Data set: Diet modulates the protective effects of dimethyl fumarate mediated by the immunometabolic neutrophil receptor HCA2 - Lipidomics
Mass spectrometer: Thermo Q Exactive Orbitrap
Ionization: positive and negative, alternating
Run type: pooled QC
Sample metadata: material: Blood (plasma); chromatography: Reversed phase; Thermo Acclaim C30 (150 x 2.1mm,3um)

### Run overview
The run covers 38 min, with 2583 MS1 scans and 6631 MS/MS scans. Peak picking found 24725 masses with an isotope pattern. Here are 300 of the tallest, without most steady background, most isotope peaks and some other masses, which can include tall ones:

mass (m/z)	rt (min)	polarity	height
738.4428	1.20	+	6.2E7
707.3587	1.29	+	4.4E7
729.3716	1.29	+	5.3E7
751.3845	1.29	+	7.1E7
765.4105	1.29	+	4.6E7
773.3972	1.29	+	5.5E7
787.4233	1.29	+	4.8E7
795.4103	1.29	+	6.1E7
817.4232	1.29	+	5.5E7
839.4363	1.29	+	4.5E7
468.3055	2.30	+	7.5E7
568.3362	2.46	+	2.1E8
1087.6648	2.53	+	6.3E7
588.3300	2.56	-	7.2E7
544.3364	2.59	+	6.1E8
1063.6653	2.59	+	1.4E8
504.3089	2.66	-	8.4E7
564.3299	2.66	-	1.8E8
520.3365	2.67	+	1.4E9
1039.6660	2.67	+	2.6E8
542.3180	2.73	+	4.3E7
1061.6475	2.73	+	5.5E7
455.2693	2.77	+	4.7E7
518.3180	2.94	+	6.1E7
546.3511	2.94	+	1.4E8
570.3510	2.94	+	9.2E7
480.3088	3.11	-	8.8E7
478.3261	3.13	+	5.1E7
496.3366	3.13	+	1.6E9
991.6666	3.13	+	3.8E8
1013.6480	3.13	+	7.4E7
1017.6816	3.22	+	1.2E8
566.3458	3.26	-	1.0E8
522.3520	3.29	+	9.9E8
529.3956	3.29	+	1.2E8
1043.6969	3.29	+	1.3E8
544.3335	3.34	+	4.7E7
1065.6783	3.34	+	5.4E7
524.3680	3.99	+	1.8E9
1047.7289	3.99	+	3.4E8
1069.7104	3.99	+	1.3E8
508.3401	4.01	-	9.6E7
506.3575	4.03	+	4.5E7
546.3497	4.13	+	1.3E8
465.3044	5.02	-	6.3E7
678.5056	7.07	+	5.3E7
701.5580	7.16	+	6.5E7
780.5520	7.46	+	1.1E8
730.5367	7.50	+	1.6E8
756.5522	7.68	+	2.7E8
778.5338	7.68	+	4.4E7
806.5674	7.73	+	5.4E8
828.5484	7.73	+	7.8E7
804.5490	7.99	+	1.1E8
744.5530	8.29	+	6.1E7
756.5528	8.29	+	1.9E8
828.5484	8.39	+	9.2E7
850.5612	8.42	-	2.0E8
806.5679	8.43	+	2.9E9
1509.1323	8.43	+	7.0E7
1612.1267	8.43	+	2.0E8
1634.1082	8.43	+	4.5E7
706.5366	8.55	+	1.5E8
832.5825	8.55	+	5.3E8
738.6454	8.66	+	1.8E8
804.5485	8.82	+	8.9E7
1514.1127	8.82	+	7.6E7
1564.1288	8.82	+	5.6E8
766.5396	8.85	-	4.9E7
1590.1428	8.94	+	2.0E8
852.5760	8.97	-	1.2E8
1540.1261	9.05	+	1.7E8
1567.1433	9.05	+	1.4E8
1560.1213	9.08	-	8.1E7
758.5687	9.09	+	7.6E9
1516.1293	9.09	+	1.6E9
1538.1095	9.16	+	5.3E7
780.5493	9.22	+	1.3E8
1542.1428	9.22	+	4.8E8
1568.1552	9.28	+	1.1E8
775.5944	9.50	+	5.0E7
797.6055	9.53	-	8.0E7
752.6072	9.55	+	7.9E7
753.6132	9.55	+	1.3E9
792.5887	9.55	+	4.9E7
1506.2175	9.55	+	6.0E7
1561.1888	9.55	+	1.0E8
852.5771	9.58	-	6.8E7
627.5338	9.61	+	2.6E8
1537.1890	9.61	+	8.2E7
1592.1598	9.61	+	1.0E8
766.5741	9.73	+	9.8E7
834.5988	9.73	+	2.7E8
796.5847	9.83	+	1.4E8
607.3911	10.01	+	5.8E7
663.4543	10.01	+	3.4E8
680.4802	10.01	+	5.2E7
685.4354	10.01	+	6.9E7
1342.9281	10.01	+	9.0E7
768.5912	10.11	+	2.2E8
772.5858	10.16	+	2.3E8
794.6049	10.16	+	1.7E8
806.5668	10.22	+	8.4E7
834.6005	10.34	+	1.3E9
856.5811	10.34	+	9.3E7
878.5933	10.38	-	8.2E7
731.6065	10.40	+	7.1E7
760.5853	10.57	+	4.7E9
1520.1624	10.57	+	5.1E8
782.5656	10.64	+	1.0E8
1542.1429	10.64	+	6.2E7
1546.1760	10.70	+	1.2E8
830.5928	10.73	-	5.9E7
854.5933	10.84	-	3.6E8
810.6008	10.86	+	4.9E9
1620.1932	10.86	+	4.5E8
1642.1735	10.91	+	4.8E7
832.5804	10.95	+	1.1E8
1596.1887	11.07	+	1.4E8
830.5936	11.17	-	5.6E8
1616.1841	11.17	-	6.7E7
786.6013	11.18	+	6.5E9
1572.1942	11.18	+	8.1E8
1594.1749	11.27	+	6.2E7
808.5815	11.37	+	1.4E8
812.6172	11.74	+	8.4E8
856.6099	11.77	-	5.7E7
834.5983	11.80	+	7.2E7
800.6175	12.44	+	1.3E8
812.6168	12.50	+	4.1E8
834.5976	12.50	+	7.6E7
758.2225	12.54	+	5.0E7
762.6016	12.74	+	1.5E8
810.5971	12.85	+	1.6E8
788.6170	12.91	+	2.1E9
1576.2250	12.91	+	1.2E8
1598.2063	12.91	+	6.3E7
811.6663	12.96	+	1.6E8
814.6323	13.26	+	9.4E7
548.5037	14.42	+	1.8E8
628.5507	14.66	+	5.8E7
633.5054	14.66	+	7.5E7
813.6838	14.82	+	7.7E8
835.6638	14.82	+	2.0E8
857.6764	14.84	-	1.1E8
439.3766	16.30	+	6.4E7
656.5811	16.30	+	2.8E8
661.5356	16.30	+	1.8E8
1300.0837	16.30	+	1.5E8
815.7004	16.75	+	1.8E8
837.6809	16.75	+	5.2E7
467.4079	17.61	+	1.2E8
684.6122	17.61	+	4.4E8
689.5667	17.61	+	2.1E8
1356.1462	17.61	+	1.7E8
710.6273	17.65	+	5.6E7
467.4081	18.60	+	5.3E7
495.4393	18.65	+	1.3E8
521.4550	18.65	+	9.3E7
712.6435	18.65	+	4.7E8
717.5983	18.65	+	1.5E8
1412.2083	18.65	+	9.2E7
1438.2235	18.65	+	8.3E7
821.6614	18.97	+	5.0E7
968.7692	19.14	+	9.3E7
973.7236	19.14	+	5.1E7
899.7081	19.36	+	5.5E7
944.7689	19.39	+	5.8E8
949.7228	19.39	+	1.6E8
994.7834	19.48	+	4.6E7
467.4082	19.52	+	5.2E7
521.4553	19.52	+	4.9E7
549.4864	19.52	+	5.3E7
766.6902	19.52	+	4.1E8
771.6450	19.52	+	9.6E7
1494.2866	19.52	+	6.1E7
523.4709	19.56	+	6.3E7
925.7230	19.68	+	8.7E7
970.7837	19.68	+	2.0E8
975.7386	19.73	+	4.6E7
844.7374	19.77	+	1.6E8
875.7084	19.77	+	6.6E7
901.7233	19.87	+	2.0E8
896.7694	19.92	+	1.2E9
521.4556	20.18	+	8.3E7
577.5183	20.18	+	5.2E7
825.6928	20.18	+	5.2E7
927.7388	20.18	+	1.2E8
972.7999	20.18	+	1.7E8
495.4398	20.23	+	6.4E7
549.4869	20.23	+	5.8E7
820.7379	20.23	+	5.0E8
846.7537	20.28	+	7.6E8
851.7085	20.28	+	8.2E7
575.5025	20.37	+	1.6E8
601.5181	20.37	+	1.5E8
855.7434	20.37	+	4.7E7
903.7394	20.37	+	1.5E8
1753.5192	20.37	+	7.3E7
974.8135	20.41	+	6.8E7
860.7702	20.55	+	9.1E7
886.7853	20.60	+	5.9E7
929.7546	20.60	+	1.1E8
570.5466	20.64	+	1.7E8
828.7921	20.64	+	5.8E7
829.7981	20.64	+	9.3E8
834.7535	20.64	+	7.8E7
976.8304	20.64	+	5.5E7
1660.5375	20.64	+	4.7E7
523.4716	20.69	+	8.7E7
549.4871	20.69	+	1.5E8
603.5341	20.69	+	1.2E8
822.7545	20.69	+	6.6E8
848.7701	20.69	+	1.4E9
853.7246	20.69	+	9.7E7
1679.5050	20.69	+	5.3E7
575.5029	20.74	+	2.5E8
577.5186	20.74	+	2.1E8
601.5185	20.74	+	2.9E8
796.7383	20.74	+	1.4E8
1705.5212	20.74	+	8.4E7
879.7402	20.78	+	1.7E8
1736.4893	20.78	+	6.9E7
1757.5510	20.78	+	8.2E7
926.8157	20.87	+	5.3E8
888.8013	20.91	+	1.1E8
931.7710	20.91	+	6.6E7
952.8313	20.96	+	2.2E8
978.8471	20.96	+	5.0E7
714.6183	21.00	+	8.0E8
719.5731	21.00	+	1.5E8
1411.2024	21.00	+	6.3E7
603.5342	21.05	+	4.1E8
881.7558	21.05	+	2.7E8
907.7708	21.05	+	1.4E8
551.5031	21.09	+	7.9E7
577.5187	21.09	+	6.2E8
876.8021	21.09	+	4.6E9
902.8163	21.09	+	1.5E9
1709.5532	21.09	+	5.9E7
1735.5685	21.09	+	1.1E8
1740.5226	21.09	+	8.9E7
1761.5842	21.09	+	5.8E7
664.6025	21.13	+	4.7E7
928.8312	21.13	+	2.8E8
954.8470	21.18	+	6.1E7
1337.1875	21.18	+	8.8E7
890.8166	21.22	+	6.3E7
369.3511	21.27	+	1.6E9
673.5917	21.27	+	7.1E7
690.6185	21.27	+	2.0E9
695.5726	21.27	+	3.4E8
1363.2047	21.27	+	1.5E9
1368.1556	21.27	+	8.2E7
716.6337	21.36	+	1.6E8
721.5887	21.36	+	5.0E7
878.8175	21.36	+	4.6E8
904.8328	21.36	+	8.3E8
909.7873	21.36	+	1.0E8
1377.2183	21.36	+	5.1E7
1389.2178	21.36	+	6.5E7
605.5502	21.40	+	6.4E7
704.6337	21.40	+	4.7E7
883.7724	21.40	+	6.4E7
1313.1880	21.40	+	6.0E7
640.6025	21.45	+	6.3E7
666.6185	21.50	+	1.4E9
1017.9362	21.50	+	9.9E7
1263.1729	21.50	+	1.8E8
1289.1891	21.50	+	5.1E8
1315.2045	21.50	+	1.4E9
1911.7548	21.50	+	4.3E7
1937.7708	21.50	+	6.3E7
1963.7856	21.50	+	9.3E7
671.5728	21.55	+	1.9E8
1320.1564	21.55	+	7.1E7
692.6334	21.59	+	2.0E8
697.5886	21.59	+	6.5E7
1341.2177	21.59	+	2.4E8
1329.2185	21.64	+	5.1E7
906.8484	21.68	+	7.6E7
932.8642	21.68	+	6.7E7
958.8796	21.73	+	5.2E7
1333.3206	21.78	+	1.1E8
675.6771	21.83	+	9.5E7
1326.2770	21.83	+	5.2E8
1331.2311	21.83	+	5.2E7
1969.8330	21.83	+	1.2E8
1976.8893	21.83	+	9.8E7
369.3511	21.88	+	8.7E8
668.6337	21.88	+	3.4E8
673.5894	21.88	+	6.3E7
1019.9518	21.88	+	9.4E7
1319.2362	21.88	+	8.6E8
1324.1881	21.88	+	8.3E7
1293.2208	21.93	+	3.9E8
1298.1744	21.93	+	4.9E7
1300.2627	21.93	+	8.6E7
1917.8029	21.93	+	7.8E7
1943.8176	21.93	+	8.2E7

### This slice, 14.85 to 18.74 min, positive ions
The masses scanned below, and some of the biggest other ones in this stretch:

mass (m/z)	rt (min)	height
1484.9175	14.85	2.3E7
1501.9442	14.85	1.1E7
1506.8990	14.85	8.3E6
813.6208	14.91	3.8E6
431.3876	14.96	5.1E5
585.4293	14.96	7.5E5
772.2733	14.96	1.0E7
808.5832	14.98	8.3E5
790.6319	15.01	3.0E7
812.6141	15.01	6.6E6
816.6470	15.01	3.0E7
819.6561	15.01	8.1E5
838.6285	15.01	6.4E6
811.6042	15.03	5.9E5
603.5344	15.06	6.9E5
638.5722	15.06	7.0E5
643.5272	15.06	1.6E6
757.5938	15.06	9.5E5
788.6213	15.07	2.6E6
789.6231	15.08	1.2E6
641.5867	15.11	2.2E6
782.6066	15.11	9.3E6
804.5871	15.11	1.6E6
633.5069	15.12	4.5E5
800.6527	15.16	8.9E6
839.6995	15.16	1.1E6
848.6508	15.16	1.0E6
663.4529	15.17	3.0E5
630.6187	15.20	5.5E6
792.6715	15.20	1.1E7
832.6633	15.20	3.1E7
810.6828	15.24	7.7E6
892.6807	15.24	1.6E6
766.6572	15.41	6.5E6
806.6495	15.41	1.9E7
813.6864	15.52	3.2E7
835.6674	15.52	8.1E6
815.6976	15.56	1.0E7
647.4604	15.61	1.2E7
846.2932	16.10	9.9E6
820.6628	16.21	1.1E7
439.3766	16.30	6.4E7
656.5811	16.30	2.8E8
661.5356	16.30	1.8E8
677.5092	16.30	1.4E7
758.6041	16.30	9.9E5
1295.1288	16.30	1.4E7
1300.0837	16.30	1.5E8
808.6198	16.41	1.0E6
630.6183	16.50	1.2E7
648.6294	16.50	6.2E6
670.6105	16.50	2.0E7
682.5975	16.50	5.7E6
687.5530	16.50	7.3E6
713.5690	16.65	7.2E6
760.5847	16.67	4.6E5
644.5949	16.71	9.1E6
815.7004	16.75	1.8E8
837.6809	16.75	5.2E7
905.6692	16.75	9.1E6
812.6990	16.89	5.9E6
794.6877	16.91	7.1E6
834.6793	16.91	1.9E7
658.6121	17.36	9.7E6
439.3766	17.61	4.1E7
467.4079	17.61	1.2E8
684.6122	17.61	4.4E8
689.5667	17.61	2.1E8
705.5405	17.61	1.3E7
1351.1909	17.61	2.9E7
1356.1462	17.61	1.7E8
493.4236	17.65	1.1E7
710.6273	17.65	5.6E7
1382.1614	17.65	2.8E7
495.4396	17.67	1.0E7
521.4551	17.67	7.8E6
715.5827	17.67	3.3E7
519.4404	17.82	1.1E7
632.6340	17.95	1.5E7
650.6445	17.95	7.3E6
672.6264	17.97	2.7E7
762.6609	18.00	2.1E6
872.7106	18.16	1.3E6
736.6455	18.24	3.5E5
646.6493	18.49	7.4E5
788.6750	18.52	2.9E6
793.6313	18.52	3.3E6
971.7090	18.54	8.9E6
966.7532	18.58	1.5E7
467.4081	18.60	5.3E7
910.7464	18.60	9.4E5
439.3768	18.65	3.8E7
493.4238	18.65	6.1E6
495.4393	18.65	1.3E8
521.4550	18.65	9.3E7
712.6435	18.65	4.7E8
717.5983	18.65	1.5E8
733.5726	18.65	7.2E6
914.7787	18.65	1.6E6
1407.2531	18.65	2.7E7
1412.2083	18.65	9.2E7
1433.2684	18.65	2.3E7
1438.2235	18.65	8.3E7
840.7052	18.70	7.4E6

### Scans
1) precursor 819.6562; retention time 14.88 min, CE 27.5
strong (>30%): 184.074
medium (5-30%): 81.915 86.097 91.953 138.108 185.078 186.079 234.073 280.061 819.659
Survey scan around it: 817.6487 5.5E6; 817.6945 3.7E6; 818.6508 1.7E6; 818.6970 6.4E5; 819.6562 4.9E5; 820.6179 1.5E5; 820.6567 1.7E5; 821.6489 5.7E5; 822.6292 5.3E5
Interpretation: C45H92N2O8P+; most likely C45H88NO8P as [M+NH4]+. No structure assigned.
Annotated peaks:
- 86.097 C5H12N+
- 184.074 C5H15NO4P+
- 234.073 C5H17NO7P+
- 819.659 C45H92N2O8P+ precursor

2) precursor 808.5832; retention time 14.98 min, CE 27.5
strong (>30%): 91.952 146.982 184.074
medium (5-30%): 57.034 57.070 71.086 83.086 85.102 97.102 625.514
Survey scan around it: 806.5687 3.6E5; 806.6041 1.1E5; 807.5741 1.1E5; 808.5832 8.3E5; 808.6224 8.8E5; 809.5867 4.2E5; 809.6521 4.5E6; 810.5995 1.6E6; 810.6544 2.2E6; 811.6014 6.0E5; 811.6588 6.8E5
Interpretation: Composition C46H83NO8P+; not identified further. Likely class: Glycerophospholipids.
Annotated peaks:
- 57.034 C3H5O+
- 57.070 C4H9+
- 71.086 C5H11+
- 83.086 C6H11+
- 85.102 C6H13+
- 97.102 C7H13+
- 184.074 C5H15NO4P+

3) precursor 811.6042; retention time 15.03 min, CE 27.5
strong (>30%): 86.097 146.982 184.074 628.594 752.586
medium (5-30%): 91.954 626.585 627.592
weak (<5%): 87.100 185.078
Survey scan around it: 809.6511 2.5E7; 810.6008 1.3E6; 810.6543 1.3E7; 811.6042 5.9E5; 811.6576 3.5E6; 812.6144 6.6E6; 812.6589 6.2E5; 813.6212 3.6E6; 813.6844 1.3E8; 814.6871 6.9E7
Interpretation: Likely the lipid PC 38:4 (C46H84NO8P, [M+H]+). The selected precursor is its M+1 isotope peak. The spectrum may be mixed.

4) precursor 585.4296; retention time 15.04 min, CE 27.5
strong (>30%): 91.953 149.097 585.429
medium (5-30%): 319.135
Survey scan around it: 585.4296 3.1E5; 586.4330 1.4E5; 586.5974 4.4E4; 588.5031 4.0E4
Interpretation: Best ion formula, uncertain: C40H57O3+. Likely class: Prenol lipids. A better scan would help confirm this.
Possible structures for C40H56O3 [M+H]+ (probability):
- capsanthin, CC(C=CC=C(C)C=CC(=O)C1(C)CC(O)CC1(C)C)=CC=CC=C(C)C=CC=C(C)C=CC1=C(C)CC(O)CC1(C)C 0.29
- not listed 0.71
Annotated peaks:
- 149.097 C10H13O+
- 319.135 C21H19O3+
- 585.429 C40H57O3+ precursor

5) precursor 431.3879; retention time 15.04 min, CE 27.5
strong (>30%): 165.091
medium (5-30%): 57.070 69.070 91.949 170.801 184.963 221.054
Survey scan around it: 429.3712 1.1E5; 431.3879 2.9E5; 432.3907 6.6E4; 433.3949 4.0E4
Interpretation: Composition C29H51O2+; not identified further.
Annotated peaks:
- 57.070 C4H9+
- 69.070 C5H9+
- 165.091 C10H13O2+

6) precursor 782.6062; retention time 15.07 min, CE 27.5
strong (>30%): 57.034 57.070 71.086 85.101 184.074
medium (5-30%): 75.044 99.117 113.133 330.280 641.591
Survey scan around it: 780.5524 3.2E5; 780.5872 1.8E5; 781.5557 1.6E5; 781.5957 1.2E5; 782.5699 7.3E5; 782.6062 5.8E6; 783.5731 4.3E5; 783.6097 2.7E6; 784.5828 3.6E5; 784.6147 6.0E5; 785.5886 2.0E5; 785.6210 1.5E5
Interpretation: Best ion formula, uncertain: C45H85NO7P+. The call may need more than this one scan.
Annotated peaks:
- 57.034 C3H5O+
- 57.070 C4H9+
- 71.086 C5H11+
- 75.044 C3H7O2+
- 85.101 C6H13+
- 99.117 C7H15+
- 113.133 C8H17+
- 184.074 C5H15NO4P+
- 330.280 C22H36NO+
- 641.591 C43H77O3+

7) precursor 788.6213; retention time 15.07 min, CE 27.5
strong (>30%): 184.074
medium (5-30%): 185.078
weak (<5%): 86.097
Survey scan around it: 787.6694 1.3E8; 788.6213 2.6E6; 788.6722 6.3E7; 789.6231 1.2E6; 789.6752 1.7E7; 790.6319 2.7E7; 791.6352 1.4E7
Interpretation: C44H87NO8P+; most likely C44H86NO8P as [M+H]+. No structure assigned. Likely class: Glycerophospholipids. The spectrum may be mixed.
Annotated peaks:
- 86.097 C5H12N+
- 184.074 C5H15NO4P+

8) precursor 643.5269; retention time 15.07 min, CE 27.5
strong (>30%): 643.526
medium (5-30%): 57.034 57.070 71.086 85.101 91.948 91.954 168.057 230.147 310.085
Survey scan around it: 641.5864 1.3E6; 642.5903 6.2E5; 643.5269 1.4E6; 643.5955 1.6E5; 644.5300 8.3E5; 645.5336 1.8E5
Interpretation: Best ion formula, uncertain: C39H72NaO5+. Another ion of the same compound would help confirm this.

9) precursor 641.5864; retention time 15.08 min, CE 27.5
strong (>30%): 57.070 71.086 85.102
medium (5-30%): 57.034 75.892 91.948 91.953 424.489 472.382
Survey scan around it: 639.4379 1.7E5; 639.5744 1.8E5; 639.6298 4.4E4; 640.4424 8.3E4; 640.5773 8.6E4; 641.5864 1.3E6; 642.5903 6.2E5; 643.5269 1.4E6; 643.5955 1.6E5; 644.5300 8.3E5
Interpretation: Tentative formulas, best first: C43H77O3+, score 0.77. If right, neutral C43H76O3, [M+H]+. Assuming C43H77O3+: assigned ions: 85.102 C6H13+, 71.086 C5H11+, 57.070 C4H9+, 57.034 C3H5O+.

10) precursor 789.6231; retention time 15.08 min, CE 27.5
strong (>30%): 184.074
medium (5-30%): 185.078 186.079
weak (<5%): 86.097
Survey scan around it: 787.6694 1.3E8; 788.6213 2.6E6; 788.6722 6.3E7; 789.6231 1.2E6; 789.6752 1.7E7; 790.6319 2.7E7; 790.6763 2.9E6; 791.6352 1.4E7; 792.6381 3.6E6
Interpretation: Likely the lipid PC 36:1 (C44H86NO8P, [M+H]+). The selected precursor is its M+1 isotope peak. The spectrum may be mixed.

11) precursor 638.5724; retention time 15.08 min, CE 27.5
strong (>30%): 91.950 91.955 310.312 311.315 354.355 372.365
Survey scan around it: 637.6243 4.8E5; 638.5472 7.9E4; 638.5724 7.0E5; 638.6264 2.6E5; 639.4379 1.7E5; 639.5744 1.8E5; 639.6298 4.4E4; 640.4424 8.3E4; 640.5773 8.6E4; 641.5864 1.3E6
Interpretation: Best ion formula, uncertain: C39H76NO5+. A better scan would help confirm this.

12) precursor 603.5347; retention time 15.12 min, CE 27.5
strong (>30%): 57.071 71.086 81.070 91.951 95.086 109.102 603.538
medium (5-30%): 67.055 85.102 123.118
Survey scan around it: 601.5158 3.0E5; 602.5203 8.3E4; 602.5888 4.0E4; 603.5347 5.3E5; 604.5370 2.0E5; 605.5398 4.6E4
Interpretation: C39H71O4+; most likely C39H72O5 as [M+H-H2O]+. No structure assigned.
Annotated peaks:
- 57.071 C4H9+
- 67.055 C5H7+
- 71.086 C5H11+
- 81.070 C6H9+
- 85.102 C6H13+
- 95.086 C7H11+
- 109.102 C8H13+
- 123.118 C9H15+
- 603.538 C39H71O4+ precursor

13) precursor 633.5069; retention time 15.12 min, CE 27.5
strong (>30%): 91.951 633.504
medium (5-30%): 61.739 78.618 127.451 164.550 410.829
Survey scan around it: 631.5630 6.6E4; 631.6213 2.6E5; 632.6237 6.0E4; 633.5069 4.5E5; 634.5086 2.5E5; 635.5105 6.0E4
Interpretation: Composition C37H70NaO6+; not identified further. Another ion of the same compound would help confirm this. Some main peaks are unassigned, so the spectrum may be mixed.

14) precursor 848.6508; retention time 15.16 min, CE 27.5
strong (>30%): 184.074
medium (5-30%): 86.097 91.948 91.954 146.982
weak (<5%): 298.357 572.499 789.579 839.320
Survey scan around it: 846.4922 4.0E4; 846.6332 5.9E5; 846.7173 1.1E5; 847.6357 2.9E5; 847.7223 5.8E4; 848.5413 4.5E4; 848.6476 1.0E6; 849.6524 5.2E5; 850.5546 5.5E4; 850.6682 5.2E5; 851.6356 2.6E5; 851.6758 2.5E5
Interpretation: C50H91NO7P+; most likely C50H90NO7P as [M+H]+. No structure assigned.
Annotated peaks:
- 86.097 C5H12N+
- 184.074 C5H15NO4P+
- 789.579 C47H82O7P+ (loss of C3H9N)

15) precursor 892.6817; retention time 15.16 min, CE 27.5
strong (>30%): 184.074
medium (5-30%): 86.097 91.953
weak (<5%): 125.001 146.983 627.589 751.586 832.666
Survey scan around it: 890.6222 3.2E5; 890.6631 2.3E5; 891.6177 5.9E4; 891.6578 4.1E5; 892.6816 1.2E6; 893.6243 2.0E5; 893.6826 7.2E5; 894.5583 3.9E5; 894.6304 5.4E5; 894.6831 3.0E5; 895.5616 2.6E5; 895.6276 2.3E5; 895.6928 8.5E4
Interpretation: Likely the lipid PC 44:5 (C52H94NO8P, [M+H]+).
Annotated peaks:
- 86.097 C5H12N+
- 184.074 C5H15NO4P+

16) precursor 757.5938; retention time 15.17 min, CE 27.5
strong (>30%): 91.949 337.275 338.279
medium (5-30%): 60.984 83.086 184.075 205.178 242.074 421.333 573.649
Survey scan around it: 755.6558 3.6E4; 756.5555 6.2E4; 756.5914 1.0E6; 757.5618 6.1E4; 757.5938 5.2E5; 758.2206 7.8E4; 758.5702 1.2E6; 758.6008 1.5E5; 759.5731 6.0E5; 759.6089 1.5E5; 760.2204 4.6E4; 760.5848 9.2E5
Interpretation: Best ion formula, uncertain: C43H83NO7P+. The selected precursor is its M+1 isotope peak.

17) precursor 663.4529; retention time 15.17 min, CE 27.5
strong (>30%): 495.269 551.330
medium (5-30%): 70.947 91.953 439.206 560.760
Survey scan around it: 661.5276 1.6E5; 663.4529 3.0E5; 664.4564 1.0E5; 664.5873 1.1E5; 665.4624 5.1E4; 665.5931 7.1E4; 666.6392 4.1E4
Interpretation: Likely Tris(2,4-di-tert-butylphenyl)phosphate, CC(C)(C)c1ccc(OP(=O)(Oc2ccc(C(C)(C)C)cc2C(C)(C)C)Oc2ccc(C(C)(C)C)cc2C(C)(C)C)c(C(C)(C)C)c1 or a close isomer (C42H63O4P, [M+H]+). Likely class: Organic phosphoric acids and derivatives.
Possible structures for C42H63O4P [M+H]+ (probability):
- Tris(2,4-di-tert-butylphenyl)phosphate, CC(C)(C)c1ccc(OP(=O)(Oc2ccc(C(C)(C)C)cc2C(C)(C)C)Oc2ccc(C(C)(C)C)cc2C(C)(C)C)c(C(C)(C)C)c1 0.38
- tris(3,5-ditert-butylphenyl) phosphate, CC(C)(C)c1cc(OP(=O)(Oc2cc(C(C)(C)C)cc(C(C)(C)C)c2)Oc2cc(C(C)(C)C)cc(C(C)(C)C)c2)cc(C(C)(C)C)c1 0.04
- not listed 0.58
Annotated peaks:
- 439.206 C26H32O4P+
- 495.269 C30H40O4P+
- 551.330 C34H48O4P+

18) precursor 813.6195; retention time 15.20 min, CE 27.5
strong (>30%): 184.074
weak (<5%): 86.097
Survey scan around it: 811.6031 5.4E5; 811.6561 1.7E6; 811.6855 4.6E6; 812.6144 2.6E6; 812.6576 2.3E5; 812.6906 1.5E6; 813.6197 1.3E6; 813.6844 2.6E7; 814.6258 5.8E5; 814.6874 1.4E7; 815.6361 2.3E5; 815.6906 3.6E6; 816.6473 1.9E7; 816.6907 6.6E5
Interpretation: [M+H]+ of PC 38:3, C46H86NO8P. The selected precursor is its M+1 isotope peak. The spectrum may be mixed.

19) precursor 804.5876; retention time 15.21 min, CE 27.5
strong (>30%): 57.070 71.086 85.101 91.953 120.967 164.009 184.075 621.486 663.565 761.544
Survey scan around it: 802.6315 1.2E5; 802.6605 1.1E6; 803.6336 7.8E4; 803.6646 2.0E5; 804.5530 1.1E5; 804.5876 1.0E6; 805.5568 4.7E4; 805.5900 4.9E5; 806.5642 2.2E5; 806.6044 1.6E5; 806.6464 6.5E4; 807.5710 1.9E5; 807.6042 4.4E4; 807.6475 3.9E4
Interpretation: Best ion formula, uncertain: C45H84NNaO7P+. Likely class: Glycerophospholipids.
Annotated peaks:
- 57.070 C4H9+
- 71.086 C5H11+
- 85.101 C6H13+
- 164.009 C2H8NNaO4P+
- 761.544 C43H79NaO7P+ (loss of C2H5N)

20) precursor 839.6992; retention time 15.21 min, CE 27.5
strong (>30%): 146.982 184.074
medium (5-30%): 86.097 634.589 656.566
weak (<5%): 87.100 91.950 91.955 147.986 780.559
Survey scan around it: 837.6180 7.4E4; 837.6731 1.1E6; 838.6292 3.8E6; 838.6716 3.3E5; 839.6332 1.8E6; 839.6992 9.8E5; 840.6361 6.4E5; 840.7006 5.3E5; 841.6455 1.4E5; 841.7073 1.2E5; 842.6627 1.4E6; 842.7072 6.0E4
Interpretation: C49H96N2O6P+; most likely C49H95N2O6P as [M+H]+. No structure assigned. The spectrum may be mixed.
Annotated peaks:
- 86.097 C5H12N+
- 184.074 C5H15NO4P+
- 634.589 C37H81NO4P+

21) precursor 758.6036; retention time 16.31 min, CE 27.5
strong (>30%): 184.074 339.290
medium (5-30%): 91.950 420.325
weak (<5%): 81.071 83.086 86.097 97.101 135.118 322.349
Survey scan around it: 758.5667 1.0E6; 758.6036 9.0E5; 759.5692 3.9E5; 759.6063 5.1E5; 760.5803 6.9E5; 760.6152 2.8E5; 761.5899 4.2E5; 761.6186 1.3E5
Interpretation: Composition C43H85NO7P+; not identified further. Likely class: Glycerophospholipids.
Annotated peaks:
- 83.086 C6H11+
- 184.074 C5H15NO4P+
- 339.290 C21H39O3+
- 420.325 C22H47NO4P+

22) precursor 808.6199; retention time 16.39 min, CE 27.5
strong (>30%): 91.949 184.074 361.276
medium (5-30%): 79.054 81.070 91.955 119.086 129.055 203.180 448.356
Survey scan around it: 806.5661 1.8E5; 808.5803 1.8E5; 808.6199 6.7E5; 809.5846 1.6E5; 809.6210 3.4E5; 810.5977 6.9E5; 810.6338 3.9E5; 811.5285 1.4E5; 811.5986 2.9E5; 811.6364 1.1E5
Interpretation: Composition C47H87NO7P+; not identified further.
Annotated peaks:
- 79.054 C6H7+
- 81.070 C6H9+
- 119.086 C9H11+
- 129.055 C6H9O3+
- 184.074 C5H15NO4P+
- 203.180 C15H23+
- 361.276 C23H37O3+
- 448.356 C24H51NO4P+

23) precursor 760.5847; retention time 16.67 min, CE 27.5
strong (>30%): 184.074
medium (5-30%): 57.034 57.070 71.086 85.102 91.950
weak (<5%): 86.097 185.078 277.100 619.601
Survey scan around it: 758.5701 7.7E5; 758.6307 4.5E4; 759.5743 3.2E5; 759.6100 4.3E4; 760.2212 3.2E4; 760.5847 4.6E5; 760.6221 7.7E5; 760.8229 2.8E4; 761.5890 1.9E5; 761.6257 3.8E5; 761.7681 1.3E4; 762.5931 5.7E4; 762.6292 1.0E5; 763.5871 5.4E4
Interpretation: C42H83NO8P+; most likely C42H82NO8P as [M+H]+. No structure assigned. Likely class: Glycerophospholipids.
Annotated peaks:
- 57.034 C3H5O+
- 57.070 C4H9+
- 71.086 C5H11+
- 85.102 C6H13+
- 184.074 C5H15NO4P+
- 619.601 C41H79O3+

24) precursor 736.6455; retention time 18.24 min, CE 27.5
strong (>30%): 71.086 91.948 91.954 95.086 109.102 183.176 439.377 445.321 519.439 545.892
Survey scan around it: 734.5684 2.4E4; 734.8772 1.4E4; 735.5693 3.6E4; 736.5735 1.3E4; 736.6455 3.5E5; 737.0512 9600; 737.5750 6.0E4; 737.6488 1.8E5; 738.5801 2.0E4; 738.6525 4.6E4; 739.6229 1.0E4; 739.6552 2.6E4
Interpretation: triacylglycerol; TG 42:2; C45H82O6; [M+NH4]+.
Annotated peaks:
- 71.086 C5H11+
- 95.086 C7H11+
- 109.102 C8H13+
- 183.176 C12H23O+
- 439.377 C27H51O4+
- 519.439 C33H59O4+

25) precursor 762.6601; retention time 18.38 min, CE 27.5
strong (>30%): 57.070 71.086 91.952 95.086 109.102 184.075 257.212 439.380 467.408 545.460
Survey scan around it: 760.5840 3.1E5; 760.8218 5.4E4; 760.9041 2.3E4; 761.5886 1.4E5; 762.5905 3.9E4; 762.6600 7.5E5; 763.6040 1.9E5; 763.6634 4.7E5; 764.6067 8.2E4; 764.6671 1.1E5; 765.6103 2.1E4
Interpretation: [M+NH4]+ of TG 44:3, C47H84O6 (rule-based lipid annotation). Only the total of carbons and double bonds is known.
Annotated peaks:
- 57.070 C4H9+
- 71.086 C5H11+
- 95.086 C7H11+
- 109.102 C8H13+
- 257.212 C15H29O3+
- 439.380 C27H51O4+
- 467.408 C29H55O4+
- 545.460 C35H61O4+

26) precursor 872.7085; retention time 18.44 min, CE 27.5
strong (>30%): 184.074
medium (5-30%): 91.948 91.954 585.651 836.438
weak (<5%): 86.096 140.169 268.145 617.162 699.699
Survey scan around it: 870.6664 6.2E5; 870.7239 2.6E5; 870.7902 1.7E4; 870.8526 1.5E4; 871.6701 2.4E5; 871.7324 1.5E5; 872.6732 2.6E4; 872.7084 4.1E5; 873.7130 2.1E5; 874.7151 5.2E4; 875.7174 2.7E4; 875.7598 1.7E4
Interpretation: Lipid: PC 42:1 (C50H98NO8P, [M+H]+).
Annotated peaks:
- 86.096 C5H12N+
- 184.074 C5H15NO4P+

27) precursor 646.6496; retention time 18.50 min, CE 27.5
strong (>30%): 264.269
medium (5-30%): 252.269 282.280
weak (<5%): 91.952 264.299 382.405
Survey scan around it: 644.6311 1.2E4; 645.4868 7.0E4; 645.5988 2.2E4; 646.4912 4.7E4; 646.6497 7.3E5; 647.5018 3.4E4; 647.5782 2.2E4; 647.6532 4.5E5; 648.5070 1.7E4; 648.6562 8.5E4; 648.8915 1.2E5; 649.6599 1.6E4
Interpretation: Cer 18:1;O2/25:0, C43H85NO3, [M+H-H2O]+; ceramide by its class-specific fragments. Double-bond positions are not determined.
Annotated peaks:
- 252.269 C17H34N+
- 264.269 C18H34N+
- 282.280 C18H36NO+

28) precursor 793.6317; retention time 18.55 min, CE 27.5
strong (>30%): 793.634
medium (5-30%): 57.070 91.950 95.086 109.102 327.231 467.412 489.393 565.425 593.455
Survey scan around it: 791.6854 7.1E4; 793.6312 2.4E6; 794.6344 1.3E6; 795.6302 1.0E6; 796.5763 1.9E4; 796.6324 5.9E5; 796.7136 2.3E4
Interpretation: Best ion formula, uncertain: C49H86NaO6+.
Annotated peaks:
- 57.070 C4H9+
- 95.086 C7H11+
- 109.102 C8H13+
- 565.425 C35H58NaO4+
- 593.455 C37H62NaO4+
- 793.634 C49H86NaO6+ precursor

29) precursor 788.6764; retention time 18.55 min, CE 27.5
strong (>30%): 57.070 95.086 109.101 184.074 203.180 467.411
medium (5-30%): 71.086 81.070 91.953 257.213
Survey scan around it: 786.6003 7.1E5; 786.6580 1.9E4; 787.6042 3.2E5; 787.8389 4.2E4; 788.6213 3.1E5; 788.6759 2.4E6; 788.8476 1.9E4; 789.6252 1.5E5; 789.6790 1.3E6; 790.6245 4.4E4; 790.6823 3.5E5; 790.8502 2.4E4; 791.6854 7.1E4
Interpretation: Lipid: TG 46:4 (C49H86O6, [M+NH4]+). Only the total of carbons and double bonds is known.
Annotated peaks:
- 57.070 C4H9+
- 71.086 C5H11+
- 81.070 C6H9+
- 95.086 C7H11+
- 109.101 C8H13+
- 203.180 C15H23+
- 257.213 C15H29O3+
- 467.411 C29H55O4+

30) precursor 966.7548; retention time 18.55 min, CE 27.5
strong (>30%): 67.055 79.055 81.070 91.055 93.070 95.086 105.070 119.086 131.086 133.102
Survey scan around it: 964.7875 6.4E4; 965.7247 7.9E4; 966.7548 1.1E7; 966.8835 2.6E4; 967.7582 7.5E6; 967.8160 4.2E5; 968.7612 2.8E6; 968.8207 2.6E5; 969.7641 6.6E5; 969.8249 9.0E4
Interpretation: C63H100NO6+; most likely C63H96O6 as [M+NH4]+. No structure assigned. Likely class: Glycerolipids.
Annotated peaks:
- 67.055 C5H7+
- 79.055 C6H7+
- 81.070 C6H9+
- 91.055 C7H7+
- 93.070 C7H9+
- 95.086 C7H11+
- 105.070 C8H9+
- 119.086 C9H11+
- 131.086 C10H11+
- 133.102 C10H13+

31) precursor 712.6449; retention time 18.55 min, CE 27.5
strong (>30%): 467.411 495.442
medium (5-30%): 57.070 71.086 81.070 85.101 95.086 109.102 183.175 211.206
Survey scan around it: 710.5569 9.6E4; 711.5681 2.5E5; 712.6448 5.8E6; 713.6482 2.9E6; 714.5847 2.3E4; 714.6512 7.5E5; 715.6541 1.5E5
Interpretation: triacylglycerol; TG 40:0; C43H82O6; [M+NH4]+. Sum composition; the individual chains are not resolved.
Annotated peaks:
- 57.070 C4H9+
- 71.086 C5H11+
- 81.070 C6H9+
- 85.101 C6H13+
- 95.086 C7H11+
- 109.102 C8H13+
- 183.175 C12H23O+
- 211.206 C14H27O+
- 467.411 C29H55O4+
- 495.442 C31H59O4+

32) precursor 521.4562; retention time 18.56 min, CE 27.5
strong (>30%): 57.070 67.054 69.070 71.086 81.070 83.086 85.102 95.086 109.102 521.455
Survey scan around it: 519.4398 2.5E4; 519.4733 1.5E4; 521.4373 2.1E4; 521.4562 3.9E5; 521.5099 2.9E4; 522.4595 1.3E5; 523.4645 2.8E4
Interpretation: C33H61O4+; most likely C33H62O5 as [M+H-H2O]+. No structure assigned. Likely class: Glycerolipids.
Annotated peaks:
- 57.070 C4H9+
- 67.054 C5H7+
- 69.070 C5H9+
- 71.086 C5H11+
- 81.070 C6H9+
- 83.086 C6H11+
- 85.102 C6H13+
- 95.086 C7H11+
- 109.102 C8H13+
- 521.455 C33H61O4+ precursor

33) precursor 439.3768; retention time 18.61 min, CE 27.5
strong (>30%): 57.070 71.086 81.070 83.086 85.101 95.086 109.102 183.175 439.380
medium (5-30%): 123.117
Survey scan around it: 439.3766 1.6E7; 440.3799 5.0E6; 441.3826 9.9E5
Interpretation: C27H51O4+; most likely C27H52O5 as [M+H-H2O]+. No structure assigned. Likely class: Glycerolipids.
Annotated peaks:
- 57.070 C4H9+
- 71.086 C5H11+
- 81.070 C6H9+
- 83.086 C6H11+
- 85.101 C6H13+
- 95.086 C7H11+
- 109.102 C8H13+
- 123.117 C9H15+
- 183.175 C12H23O+
- 439.380 C27H51O4+ precursor

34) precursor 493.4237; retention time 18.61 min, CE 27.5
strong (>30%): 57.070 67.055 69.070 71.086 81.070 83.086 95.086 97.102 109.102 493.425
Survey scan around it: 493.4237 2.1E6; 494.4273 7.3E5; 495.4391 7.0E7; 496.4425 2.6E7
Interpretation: Best ion formula, uncertain: C31H57O4+.
Annotated peaks:
- 57.070 C4H9+
- 67.055 C5H7+
- 69.070 C5H9+
- 71.086 C5H11+
- 81.070 C6H9+
- 83.086 C6H11+
- 95.086 C7H11+
- 97.102 C7H13+
- 109.102 C8H13+
- 493.425 C31H57O4+ precursor

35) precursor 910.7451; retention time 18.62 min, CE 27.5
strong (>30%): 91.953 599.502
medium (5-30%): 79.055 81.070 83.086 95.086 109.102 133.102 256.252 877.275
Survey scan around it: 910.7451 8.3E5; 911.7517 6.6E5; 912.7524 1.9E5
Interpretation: Composition C55H101NNaO7+; not identified further. Another ion of the same compound would help confirm this.
Annotated peaks:
- 79.055 C6H7+
- 81.070 C6H9+
- 83.086 C6H11+
- 95.086 C7H11+
- 109.102 C8H13+
- 133.102 C10H13+

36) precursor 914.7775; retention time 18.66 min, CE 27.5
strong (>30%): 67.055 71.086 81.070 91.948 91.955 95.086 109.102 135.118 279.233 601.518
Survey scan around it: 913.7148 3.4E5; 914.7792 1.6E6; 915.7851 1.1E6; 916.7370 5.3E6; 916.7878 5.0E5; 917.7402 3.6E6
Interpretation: Composition C57H104NO7+; not identified further.
Annotated peaks:
- 67.055 C5H7+
- 71.086 C5H11+
- 81.070 C6H9+
- 95.086 C7H11+
- 109.102 C8H13+
- 135.118 C10H15+
- 279.233 C18H31O2+
- 601.518 C39H69O4+

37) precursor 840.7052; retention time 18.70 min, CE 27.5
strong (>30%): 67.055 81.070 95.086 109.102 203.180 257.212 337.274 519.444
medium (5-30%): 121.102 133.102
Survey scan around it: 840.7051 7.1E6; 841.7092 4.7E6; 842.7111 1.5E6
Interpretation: Lipid: TG 50:6 (C53H90O6, [M+NH4]+). Only the total of carbons and double bonds is known.
Annotated peaks:
- 67.055 C5H7+
- 81.070 C6H9+
- 95.086 C7H11+
- 109.102 C8H13+
- 121.102 C9H13+
- 133.102 C10H13+
- 203.180 C15H23+
- 257.212 C15H29O3+
- 337.274 C21H37O3+
- 519.444 C33H59O4+

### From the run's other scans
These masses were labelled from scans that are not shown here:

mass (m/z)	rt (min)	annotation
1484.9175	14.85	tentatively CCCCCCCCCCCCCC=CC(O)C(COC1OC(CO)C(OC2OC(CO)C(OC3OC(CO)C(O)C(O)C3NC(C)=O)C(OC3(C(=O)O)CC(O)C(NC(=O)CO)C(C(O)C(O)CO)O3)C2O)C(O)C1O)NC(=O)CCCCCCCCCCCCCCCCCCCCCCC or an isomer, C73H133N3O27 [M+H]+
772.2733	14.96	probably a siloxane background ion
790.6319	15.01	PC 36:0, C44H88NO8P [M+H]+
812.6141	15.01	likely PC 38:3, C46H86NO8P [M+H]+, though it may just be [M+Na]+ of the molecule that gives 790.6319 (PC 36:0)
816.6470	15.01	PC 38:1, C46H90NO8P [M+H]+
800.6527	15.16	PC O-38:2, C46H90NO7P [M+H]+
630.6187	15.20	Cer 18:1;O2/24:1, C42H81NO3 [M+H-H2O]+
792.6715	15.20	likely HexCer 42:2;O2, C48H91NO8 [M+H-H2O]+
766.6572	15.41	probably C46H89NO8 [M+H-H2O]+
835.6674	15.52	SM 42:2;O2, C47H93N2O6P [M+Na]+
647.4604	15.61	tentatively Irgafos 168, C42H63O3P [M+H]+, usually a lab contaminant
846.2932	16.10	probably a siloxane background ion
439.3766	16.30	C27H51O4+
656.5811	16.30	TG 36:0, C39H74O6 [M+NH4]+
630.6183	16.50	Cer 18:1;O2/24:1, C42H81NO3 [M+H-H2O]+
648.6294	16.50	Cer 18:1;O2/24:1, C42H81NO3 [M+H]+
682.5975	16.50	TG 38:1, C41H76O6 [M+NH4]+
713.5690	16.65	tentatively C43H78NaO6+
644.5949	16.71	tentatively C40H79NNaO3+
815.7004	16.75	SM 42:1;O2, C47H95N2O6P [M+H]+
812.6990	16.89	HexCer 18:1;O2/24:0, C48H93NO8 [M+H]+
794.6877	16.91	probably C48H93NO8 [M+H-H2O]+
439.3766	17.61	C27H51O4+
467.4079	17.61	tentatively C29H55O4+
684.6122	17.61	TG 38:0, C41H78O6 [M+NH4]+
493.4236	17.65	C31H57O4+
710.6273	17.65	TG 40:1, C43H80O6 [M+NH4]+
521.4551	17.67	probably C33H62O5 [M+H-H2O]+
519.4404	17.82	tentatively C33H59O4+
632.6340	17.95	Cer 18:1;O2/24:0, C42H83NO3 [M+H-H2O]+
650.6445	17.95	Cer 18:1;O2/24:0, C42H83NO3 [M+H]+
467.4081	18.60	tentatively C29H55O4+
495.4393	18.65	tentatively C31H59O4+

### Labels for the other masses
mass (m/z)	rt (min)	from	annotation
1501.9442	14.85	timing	probably [M+NH4]+ of the molecule that gives 1484.9175 (C73H133N3O27)
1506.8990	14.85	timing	probably [M+Na]+ of the molecule that gives 1484.9175 (C73H133N3O27)
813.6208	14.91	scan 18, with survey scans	probably an isotope peak of 812.6141
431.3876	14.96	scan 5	C29H51O2+
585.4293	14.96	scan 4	tentatively C40H57O3+
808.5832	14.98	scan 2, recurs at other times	C46H83NO8P+ (perhaps background, or a peak's tail)
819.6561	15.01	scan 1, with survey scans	probably an isotope peak of 816.6470, and not the ion that its scan alone suggests
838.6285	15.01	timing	probably [M+Na]+ of the molecule that gives 816.6470 (PC 38:1)
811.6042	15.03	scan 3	perhaps an isotope peak of C46H85NO8P+
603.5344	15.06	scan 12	probably C39H72O5 [M+H-H2O]+
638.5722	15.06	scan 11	tentatively C39H76NO5+
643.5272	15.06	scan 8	tentatively C39H72NaO5+
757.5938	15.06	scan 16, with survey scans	probably an isotope peak of 756.5907
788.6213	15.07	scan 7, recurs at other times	probably C44H86NO8P [M+H]+ (the spectrum may be mixed) (perhaps background, or a peak's tail)
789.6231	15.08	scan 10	perhaps an isotope peak of C44H87NO8P+
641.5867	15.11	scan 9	unknown
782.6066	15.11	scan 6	tentatively C45H85NO7P+
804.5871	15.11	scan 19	tentatively C45H84NNaO7P+
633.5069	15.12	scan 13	probably C37H70NaO6+ (the spectrum may be mixed)
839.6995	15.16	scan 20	probably C49H95N2O6P [M+H]+ (the spectrum may be mixed)
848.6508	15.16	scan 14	probably C50H90NO7P [M+H]+
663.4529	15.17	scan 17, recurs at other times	likely Tris(2,4-di-tert-butylphenyl)phosphate or an isomer, C42H63O4P [M+H]+, usually a lab contaminant (perhaps background, or a peak's tail)
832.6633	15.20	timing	probably [M+Na]+ of the molecule that gives 792.6715 (likely HexCer 42:2;O2)
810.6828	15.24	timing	probably [M+H]+ of the molecule that gives 792.6715 (likely HexCer 42:2;O2)
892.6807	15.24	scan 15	likely PC 44:5, C52H94NO8P [M+H]+
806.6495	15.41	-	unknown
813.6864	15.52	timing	probably [M+H]+ of the molecule that gives 835.6674 (SM 42:2;O2)
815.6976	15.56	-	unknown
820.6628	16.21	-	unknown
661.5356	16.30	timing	probably [M+Na]+ of the molecule that gives 656.5811 (TG 36:0)
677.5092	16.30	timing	probably [M+K]+ of the molecule that gives 656.5811 (TG 36:0)
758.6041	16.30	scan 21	C43H85NO7P+
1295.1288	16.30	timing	probably [2M+NH4]+ of the molecule that gives 656.5811 (TG 36:0)
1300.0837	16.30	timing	probably [2M+Na]+ of the molecule that gives 656.5811 (TG 36:0)
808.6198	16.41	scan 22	C47H87NO7P+
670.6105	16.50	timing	probably [M+Na]+ of the molecule that gives 648.6294 (Cer 18:1;O2/24:1)
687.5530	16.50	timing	probably [M+Na]+ of the molecule that gives 682.5975 (TG 38:1)
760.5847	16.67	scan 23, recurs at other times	probably C42H82NO8P [M+H]+ (perhaps background, or a peak's tail)
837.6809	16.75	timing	probably [M+Na]+ of the molecule that gives 815.7004 (SM 42:1;O2)
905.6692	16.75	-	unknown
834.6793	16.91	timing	probably [M+Na]+ of the molecule that gives 812.6990 (HexCer 18:1;O2/24:0)
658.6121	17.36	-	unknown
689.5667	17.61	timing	probably [M+Na]+ of the molecule that gives 684.6122 (TG 38:0)
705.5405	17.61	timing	probably [M+K]+ of the molecule that gives 684.6122 (TG 38:0)
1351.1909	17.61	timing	probably [2M+NH4]+ of the molecule that gives 684.6122 (TG 38:0)
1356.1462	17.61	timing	probably [2M+Na]+ of the molecule that gives 684.6122 (TG 38:0)
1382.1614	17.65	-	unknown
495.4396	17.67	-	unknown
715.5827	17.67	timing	probably [M+Na]+ of the molecule that gives 710.6273 (TG 40:1)
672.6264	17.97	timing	probably [M+Na]+ of the molecule that gives 650.6445 (Cer 18:1;O2/24:0)
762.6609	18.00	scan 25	TG 44:3, C47H84O6 [M+NH4]+
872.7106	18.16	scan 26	PC 42:1, C50H98NO8P [M+H]+
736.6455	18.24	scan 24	TG 42:2, C45H82O6 [M+NH4]+
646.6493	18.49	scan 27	Cer 18:1;O2/25:0, C43H85NO3 [M+H-H2O]+
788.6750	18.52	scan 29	TG 46:4, C49H86O6 [M+NH4]+
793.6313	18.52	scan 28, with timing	probably [M+Na]+ of the molecule that gives 788.6750 (TG 46:4)
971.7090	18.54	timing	probably [M+Na]+ of the molecule that gives 966.7532 (C63H96O6)
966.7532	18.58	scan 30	probably C63H96O6 [M+NH4]+
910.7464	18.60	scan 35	probably C55H101NNaO7+
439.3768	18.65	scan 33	probably C27H52O5 [M+H-H2O]+
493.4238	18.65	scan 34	tentatively C31H57O4+
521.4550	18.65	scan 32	probably C33H62O5 [M+H-H2O]+
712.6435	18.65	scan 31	TG 40:0, C43H82O6 [M+NH4]+
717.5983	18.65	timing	probably [M+Na]+ of the molecule that gives 712.6435 (TG 40:0)
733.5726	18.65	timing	probably [M+K]+ of the molecule that gives 712.6435 (TG 40:0)
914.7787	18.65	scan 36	C57H104NO7+
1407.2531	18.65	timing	probably [2M+NH4]+ of the molecule that gives 712.6435 (TG 40:0)
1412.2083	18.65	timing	probably [2M+Na]+ of the molecule that gives 712.6435 (TG 40:0)
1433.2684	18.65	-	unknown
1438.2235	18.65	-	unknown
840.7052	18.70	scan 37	TG 50:6, C53H90O6 [M+NH4]+

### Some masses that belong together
- At 14.85 min, 3 masses probably come from one molecule, tentatively CCCCCCCCCCCCCC=CC(O)C(COC1OC(CO)C(OC2OC(CO)C(OC3OC(CO)C(O)C(O)C3NC(C)=O)C(OC3(C(=O)O)CC(O)C(NC(=O)CO)C(C(O)C(O)CO)O3)C2O)C(O)C1O)NC(=O)CCCCCCCCCCCCCCCCCCCCCCC or an isomer (C73H133N3O27): 1484.9175 [M+H]+, 1506.8990 [M+Na]+ and 1501.9442 [M+NH4]+.
- At 15.01 min, 2 masses probably come from one molecule, PC 38:1 (C46H90NO8P): 816.6470 [M+H]+ and 838.6285 [M+Na]+.
- At 15.20 min, 3 masses probably come from one molecule, likely HexCer 42:2;O2 (C48H91NO8): 792.6715 [M+H-H2O]+, 810.6828 [M+H]+ and 832.6633 [M+Na]+.
- At 15.52 min, 2 masses probably come from one molecule, SM 42:2;O2 (C47H93N2O6P): 835.6674 [M+Na]+ and 813.6864 [M+H]+.
- At 16.30 min, 5 masses probably come from one molecule, TG 36:0 (C39H74O6): 656.5811 [M+NH4]+, 661.5356 [M+Na]+, 677.5092 [M+K]+, 1300.0837 [2M+Na]+ and 1295.1288 [2M+NH4]+.
- At 16.50 min, 2 masses probably come from one molecule, Cer 18:1;O2/24:1 (C42H81NO3): 648.6294 [M+H]+ and 670.6105 [M+Na]+.
- At 16.50 min, 2 masses probably come from one molecule, TG 38:1 (C41H76O6): 682.5975 [M+NH4]+ and 687.5530 [M+Na]+.
- At 16.75 min, 2 masses probably come from one molecule, SM 42:1;O2 (C47H95N2O6P): 815.7004 [M+H]+ and 837.6809 [M+Na]+.
- At 16.89 min, 2 masses probably come from one molecule, HexCer 18:1;O2/24:0 (C48H93NO8): 812.6990 [M+H]+ and 834.6793 [M+Na]+.
- At 17.61 min, 5 masses probably come from one molecule, TG 38:0 (C41H78O6): 684.6122 [M+NH4]+, 689.5667 [M+Na]+, 705.5405 [M+K]+, 1356.1462 [2M+Na]+ and 1351.1909 [2M+NH4]+.
- At 17.65 min, 2 masses probably come from one molecule, TG 40:1 (C43H80O6): 710.6273 [M+NH4]+ and 715.5827 [M+Na]+.
- At 17.95 min, 2 masses probably come from one molecule, Cer 18:1;O2/24:0 (C42H83NO3): 650.6445 [M+H]+ and 672.6264 [M+Na]+.
- At 18.52 min, 2 masses probably come from one molecule, TG 46:4 (C49H86O6): 788.6750 [M+NH4]+ and 793.6313 [M+Na]+.
- At 18.58 min, 2 masses probably come from one molecule, C63H96O6: 966.7532 [M+NH4]+ and 971.7090 [M+Na]+.
- At 18.65 min, 5 masses probably come from one molecule, TG 40:0 (C43H82O6): 712.6435 [M+NH4]+, 717.5983 [M+Na]+, 733.5726 [M+K]+, 1412.2083 [2M+Na]+ and 1407.2531 [2M+NH4]+.